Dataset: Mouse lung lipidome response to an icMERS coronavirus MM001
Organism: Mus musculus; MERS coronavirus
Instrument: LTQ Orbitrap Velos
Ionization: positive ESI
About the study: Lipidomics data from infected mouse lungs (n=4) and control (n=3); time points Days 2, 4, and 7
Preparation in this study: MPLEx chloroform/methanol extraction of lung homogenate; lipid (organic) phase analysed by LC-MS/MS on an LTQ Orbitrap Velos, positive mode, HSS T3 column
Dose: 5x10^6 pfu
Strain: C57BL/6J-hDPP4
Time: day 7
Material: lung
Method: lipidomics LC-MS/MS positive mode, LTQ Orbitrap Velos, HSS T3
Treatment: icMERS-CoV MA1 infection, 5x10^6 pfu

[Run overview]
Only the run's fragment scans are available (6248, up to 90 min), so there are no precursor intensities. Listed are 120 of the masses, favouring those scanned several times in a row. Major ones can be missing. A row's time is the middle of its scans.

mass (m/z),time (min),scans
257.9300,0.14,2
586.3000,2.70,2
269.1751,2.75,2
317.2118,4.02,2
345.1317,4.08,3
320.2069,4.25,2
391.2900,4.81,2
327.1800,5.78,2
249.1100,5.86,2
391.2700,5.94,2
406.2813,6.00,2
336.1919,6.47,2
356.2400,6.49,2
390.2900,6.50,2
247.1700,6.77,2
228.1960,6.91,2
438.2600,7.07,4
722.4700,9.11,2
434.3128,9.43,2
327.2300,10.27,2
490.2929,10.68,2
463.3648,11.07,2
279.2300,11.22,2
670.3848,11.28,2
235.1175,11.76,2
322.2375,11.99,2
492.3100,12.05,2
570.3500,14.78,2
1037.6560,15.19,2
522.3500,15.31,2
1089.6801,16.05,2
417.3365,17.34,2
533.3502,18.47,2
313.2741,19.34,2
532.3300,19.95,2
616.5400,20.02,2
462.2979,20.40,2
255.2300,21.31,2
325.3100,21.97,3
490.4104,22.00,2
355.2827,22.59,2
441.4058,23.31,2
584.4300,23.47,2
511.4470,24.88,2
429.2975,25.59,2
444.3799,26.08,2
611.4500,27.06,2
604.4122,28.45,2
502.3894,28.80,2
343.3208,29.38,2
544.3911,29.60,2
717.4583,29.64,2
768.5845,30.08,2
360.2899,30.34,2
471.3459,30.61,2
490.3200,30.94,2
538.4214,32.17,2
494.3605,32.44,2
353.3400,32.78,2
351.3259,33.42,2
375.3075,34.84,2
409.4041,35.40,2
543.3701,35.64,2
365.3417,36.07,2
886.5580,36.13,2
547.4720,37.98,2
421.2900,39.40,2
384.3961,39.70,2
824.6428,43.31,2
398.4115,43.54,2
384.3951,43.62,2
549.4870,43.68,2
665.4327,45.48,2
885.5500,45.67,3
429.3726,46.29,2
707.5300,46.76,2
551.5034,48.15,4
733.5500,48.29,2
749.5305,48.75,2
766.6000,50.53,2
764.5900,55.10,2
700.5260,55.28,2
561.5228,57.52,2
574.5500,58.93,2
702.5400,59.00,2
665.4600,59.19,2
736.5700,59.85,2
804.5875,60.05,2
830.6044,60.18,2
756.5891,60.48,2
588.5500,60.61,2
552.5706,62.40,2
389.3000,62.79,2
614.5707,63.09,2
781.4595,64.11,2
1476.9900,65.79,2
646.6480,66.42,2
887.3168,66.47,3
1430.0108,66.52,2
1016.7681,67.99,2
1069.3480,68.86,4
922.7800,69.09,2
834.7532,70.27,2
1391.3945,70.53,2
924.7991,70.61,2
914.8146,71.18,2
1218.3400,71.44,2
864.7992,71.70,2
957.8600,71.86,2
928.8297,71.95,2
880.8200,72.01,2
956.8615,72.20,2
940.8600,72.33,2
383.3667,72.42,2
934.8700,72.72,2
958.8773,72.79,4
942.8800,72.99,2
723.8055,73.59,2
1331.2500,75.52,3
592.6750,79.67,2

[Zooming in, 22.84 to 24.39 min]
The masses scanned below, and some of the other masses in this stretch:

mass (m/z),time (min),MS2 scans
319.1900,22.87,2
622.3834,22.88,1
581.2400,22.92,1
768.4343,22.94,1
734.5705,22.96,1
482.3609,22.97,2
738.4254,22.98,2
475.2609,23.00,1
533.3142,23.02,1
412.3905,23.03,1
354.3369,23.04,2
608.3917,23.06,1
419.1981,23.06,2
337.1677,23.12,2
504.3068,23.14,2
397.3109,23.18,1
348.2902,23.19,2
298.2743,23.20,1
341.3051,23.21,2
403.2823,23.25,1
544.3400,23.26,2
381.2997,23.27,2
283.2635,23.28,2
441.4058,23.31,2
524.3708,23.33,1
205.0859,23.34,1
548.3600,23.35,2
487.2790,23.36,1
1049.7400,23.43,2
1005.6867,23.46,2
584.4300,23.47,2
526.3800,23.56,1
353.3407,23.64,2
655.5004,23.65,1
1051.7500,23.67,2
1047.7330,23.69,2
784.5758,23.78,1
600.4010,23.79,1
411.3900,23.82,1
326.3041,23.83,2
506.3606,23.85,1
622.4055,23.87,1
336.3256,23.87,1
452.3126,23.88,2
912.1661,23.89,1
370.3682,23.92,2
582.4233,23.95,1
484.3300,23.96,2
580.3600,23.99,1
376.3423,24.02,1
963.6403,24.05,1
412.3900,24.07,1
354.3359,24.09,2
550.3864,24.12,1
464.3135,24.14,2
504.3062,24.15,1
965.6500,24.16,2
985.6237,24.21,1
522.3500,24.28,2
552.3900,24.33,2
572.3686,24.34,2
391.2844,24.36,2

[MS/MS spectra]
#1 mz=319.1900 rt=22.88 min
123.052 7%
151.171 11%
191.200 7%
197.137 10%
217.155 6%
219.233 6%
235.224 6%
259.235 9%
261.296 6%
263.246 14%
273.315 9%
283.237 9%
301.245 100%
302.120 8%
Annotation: No confident match or formula.

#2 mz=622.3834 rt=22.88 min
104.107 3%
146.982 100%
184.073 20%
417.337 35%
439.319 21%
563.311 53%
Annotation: Likely the lipid LPC 24:4 (C32H58NO7P, [M+Na]+). Estimated probability 0.77.
Peak formulas, by exact mass: 563.311 C29H49NaO7P+ loss of C3H9N | 146.982 C2H5NaO4P+

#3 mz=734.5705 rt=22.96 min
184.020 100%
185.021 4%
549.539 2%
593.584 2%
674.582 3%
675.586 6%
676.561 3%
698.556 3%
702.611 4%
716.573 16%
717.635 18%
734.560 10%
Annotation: Candidate ion formulas, none certain: C40H81NO8P+ 0.22.

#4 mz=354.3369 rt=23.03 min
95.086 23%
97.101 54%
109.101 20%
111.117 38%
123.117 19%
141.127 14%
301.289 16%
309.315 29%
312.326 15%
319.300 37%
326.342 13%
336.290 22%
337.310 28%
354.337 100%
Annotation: Ion C22H44NO2+, likely [M+H]+ of C22H43NO2; structure open. Estimated probability 0.70.
Peak formulas, by exact mass: 354.337 C22H44NO2+ precursor | 337.310 C22H41O2+ loss of NH3 | 326.342 C21H44NO+ loss of CO | 319.300 C22H39O+ loss of H2O + NH3 | 312.326 C20H42NO+ loss of C2H2O | 309.315 C21H41O+ loss of CH3NO | 301.289 C22H37+ loss of 2 H2O + NH3 | 141.127 C9H17O+ | 123.117 C9H15+ | 111.117 C8H15+ | 109.101 C8H13+ | 97.101 C7H13+ | 95.086 C7H11+

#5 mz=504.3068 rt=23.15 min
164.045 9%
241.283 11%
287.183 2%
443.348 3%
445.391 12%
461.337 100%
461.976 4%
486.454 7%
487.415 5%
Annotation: Ion formula C23H48NNaO7P+; adduct and structure open. This scan alone may not settle the call.

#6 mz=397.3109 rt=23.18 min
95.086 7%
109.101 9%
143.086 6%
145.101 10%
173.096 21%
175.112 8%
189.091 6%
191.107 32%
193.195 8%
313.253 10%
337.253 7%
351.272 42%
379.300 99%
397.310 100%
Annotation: Ion formula probably C27H41O2+. Estimated probability 0.80.
Peak formulas, by exact mass: 397.310 C27H41O2+ precursor | 379.300 C27H39O+ loss of H2O | 337.253 C24H33O+ loss of C3H8O | 313.253 C22H33O+ loss of C5H8O | 193.195 C14H25+ | 191.107 C12H15O2+ | 189.091 C12H13O2+ | 175.112 C12H15O+ | 173.096 C12H13O+ | 145.101 C11H13+ | 143.086 C11H11+ | 109.101 C8H13+ | 95.086 C7H11+

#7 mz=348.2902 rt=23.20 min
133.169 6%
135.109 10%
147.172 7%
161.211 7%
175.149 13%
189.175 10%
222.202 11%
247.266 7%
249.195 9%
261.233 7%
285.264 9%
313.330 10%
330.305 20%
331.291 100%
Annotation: Ion formula probably C22H38NO2+. Some main peaks are unassigned, so the spectrum may be mixed.

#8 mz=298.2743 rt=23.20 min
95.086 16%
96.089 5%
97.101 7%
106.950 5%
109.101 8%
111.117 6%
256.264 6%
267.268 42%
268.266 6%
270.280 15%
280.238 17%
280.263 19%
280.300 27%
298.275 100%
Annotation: Ion C18H36NO2+, likely [M+H]+ of C18H35NO2; structure open.

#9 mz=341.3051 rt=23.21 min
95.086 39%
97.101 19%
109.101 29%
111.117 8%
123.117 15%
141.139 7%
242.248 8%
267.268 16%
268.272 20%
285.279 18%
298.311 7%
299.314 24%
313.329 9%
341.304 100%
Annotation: Ion formula C21H41O3+; adduct and structure open. Estimated probability 0.99.
Peak formulas, by exact mass: 341.304 C21H41O3+ precursor | 285.279 C18H37O2+ loss of C3H4O | 267.268 C18H35O+ loss of C3H6O2 | 123.117 C9H15+ | 111.117 C8H15+ | 109.101 C8H13+ | 97.101 C7H13+ | 95.086 C7H11+

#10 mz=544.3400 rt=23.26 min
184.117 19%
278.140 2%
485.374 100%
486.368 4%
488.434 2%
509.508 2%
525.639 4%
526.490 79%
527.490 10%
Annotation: Ion formula probably C28H51NO7P+.

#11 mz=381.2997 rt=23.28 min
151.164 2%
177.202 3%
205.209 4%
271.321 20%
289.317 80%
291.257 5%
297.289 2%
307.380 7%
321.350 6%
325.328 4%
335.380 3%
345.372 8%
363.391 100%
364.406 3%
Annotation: Ion formula C23H41O4+; adduct and structure open. This scan alone may not settle the call. Some main peaks are unassigned, so the spectrum may be mixed.

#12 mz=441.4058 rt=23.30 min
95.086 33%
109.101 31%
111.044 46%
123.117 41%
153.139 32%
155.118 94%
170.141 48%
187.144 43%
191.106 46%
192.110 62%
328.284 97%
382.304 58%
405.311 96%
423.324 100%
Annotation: By mass alone: 153.139 C9H17N2+, 123.117 C9H15+, 109.101 C8H13+, 95.086 C7H11+.

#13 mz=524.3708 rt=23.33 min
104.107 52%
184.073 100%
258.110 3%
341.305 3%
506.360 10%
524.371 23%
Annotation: Lipid: LPC 18:0 (C26H54NO7P, [M+H]+).
Peak formulas, by exact mass: 524.371 C26H55NO7P+ precursor | 506.360 C26H53NO6P+ loss of H2O | 184.073 C5H15NO4P+ | 104.107 C5H14NO+

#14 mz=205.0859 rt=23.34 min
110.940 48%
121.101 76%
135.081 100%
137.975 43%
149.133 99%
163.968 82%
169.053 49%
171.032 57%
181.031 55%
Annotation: Ion formula probably C12H13O3+. The call may need more than this one scan.

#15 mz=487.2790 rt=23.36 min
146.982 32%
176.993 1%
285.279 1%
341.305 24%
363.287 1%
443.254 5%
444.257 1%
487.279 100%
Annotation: Ion C23H45NaO7P+, likely [M+Na]+ of C23H45O7P; structure open. Estimated probability 0.90. Class: Glycerophospholipids.
Ranked candidates for C23H45O7P [M+Na]+: CCCCCCCCCCCCCCCCCC(=O)OCC(O)COP1(=O)OCCO1 (in silico) 0.19 | something else 0.81
Peak formulas, by exact mass: 487.279 C23H45NaO7P+ precursor | 341.305 C21H41O3+ loss of C2H4NaO4P | 146.982 C2H5NaO4P+

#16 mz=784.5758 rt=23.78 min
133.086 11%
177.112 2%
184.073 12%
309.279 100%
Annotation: Ion C40H82NO13+, likely [M+NH4]+ of C40H78O13; structure open. Estimated probability 0.83.
Ranked candidates for C40H78O13 [M+NH4]+: CCCCCCCCC=CCCCCCCCC(=O)OCCOCCOCCOCCOCCOCCOCCOCCOCCOCCOCCO (in silico) 0.18 | something else 0.82
Peak formulas, by exact mass: 309.279 C20H37O2+ | 133.086 C6H13O3+

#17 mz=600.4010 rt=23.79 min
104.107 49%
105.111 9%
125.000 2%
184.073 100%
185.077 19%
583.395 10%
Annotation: Fragments are those of a lysophosphatidylcholine. Mass fits LPC 24:4, C32H58NO7P, as [M+H]+.
Peak formulas, by exact mass: 184.073 C5H15NO4P+ | 104.107 C5H14NO+

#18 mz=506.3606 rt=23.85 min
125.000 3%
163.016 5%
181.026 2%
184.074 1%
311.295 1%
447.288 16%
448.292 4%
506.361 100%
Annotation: LPC O-18:2, C26H52NO6P, [M+H]+ (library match). The chain is known only by its carbons and double bonds. (ether lysophosphatidylcholine).
Peak formulas, by exact mass: 506.361 C26H53NO6P+ precursor | 447.288 C23H44O6P+ loss of C3H9N | 184.074 C5H15NO4P+ | 181.026 C5H10O5P+ | 163.016 C5H8O4P+ | 125.000 C2H6O4P+

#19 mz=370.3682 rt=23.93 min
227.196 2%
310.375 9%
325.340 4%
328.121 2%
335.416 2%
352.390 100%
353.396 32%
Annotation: Ion formula C23H48NO2+; adduct and structure open. This scan alone may not settle the call. Some main peaks are unassigned, so the spectrum may be mixed.

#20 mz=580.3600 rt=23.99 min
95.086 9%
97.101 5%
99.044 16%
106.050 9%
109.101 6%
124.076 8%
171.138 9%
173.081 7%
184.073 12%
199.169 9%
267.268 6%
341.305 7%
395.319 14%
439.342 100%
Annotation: Ion formula C28H55NO9P+; adduct and structure open. Estimated probability 0.99. Class: Glycerophospholipids.
Peak formulas, by exact mass: 439.342 C26H47O5+ loss of C2H8NO4P | 341.305 C21H41O3+ | 267.268 C18H35O+ | 199.169 C12H23O2+ | 184.073 C5H15NO4P+ | 173.081 C8H13O4+ | 171.138 C10H19O2+ | 124.076 C7H10NO+ | 109.101 C8H13+ | 106.050 C3H8NO3+ | 99.044 C5H7O2+ | 97.101 C7H13+ | 95.086 C7H11+

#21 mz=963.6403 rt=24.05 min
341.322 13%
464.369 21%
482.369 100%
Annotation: A weak lead: LPE 18:0, C23H48NO7P, [2M+H]+. Another ion of the same compound would help confirm this. Estimated probability 0.51.
Peak formulas, by exact mass: 341.322 C25H41+

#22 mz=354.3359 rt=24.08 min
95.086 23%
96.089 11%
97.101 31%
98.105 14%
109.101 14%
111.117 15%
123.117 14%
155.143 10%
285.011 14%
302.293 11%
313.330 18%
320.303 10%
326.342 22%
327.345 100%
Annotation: Losses from the precursor: CO to 326.342. By mass alone: 123.117 C9H15+, 111.117 C8H15+, 109.101 C8H13+, 97.101 C7H13+, 95.086 C7H11+.

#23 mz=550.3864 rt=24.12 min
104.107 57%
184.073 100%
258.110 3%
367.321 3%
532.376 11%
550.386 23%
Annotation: [M+H]+ of LPC 20:1, C28H56NO7P (rule-based lipid annotation). The chain is known only by its carbons and double bonds.
Peak formulas, by exact mass: 550.386 C28H57NO7P+ precursor | 532.376 C28H55NO6P+ loss of H2O | 184.073 C5H15NO4P+ | 104.107 C5H14NO+

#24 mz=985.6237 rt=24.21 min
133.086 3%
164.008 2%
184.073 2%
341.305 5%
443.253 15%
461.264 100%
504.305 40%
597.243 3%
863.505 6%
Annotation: Ion formula C46H96N2NaO14P2+; adduct and structure open. Estimated probability 0.97. Class: Glycerophospholipids.

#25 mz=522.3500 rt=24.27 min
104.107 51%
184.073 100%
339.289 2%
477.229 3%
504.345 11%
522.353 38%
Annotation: Ion formula C26H53NO7P+; adduct and structure open. Estimated probability 1.00. Class: Glycerophospholipids.
Peak formulas, by exact mass: 522.353 C26H53NO7P+ precursor | 504.345 C26H51NO6P+ loss of H2O | 184.073 C5H15NO4P+ | 104.107 C5H14NO+

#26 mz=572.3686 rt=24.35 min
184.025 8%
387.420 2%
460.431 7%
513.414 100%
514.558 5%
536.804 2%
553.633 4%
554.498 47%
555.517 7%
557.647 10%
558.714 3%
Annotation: Ion formula C28H56NNaO7P+; adduct and structure open. This scan alone may not settle the call. Some main peaks are unassigned, so the spectrum may be mixed.

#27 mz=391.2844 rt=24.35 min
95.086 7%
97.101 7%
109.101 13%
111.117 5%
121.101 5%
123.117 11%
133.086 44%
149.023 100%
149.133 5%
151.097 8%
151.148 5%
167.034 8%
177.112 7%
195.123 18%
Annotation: Tentatively Dioctyl Phthalate, CCCCCCCCOC(=O)c1ccccc1C(=O)OCCCCCCCC or a related isomer (C24H38O4, [M+H]+). Estimated probability 0.56. Class: Benzene and substituted derivatives.
Peak formulas, by exact mass: 167.034 C8H7O4+ | 151.148 C11H19+ | 151.097 C6H15O4+ | 149.133 C11H17+ | 149.023 C8H5O3+ | 123.117 C9H15+ | 121.101 C9H13+ | 111.117 C8H15+ | 109.101 C8H13+ | 97.101 C7H13+ | 95.086 C7H11+

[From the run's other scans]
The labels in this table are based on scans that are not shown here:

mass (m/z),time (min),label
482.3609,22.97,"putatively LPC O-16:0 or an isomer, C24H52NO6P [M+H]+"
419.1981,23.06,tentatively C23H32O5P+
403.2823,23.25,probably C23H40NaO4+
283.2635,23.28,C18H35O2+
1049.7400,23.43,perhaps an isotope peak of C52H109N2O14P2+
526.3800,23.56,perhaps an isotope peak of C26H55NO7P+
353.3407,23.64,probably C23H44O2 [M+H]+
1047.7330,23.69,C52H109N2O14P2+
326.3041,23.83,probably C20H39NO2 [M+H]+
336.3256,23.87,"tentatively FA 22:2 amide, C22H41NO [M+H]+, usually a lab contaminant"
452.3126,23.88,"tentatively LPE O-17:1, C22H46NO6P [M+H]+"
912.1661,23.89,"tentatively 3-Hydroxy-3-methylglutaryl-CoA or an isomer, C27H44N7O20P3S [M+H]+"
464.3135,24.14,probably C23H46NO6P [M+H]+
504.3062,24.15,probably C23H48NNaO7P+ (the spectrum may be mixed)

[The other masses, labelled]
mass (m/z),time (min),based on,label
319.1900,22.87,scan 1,unknown
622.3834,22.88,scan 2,"likely LPC 24:4, C32H58NO7P [M+Na]+"
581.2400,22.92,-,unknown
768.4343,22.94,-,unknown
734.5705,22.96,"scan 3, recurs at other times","unknown (perhaps background, or a peak's tail)"
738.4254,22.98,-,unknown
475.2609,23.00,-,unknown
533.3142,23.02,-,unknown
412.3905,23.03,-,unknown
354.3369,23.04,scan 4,probably C22H43NO2 [M+H]+
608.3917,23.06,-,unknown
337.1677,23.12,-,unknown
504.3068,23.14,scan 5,probably C23H48NNaO7P+
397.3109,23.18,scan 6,tentatively C27H41O2+
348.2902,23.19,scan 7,tentatively C22H38NO2+ (the spectrum may be mixed)
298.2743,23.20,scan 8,probably C18H35NO2 [M+H]+
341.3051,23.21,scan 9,C21H41O3+
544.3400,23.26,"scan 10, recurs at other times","tentatively C28H51NO7P+ (perhaps background, or a peak's tail)"
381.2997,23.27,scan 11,probably C23H41O4+ (the spectrum may be mixed)
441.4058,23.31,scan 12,unknown
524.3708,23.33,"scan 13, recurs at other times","LPC 18:0, C26H54NO7P [M+H]+ (perhaps background, or a peak's tail)"
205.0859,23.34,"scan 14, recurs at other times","tentatively C12H13O3+ (perhaps background, or a peak's tail)"
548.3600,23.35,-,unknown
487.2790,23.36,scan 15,probably C23H45O7P [M+Na]+
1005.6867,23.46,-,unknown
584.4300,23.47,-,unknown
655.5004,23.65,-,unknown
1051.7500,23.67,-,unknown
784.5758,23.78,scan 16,probably C40H78O13 [M+NH4]+
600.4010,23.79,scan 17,"LPC 24:4, C32H58NO7P [M+H]+"
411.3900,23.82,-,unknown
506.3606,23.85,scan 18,"putatively LPC O-18:2, C26H52NO6P [M+H]+"
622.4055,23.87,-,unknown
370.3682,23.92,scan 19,probably C23H48NO2+ (the spectrum may be mixed)
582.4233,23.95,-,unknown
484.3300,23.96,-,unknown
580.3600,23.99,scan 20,C28H55NO9P+
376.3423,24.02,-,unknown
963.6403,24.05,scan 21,"tentatively LPE 18:0, C23H48NO7P [2M+H]+"
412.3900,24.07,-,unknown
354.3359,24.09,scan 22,unknown
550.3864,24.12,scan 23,"LPC 20:1, C28H56NO7P [M+H]+"
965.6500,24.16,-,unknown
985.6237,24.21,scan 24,C46H96N2NaO14P2+
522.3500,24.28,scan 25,C26H53NO7P+
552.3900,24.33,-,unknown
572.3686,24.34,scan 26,probably C28H56NNaO7P+ (the spectrum may be mixed)
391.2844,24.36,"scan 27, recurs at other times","tentatively Dioctyl Phthalate or an isomer, C24H38O4 [M+H]+, usually a lab contaminant (perhaps background, or a peak's tail)"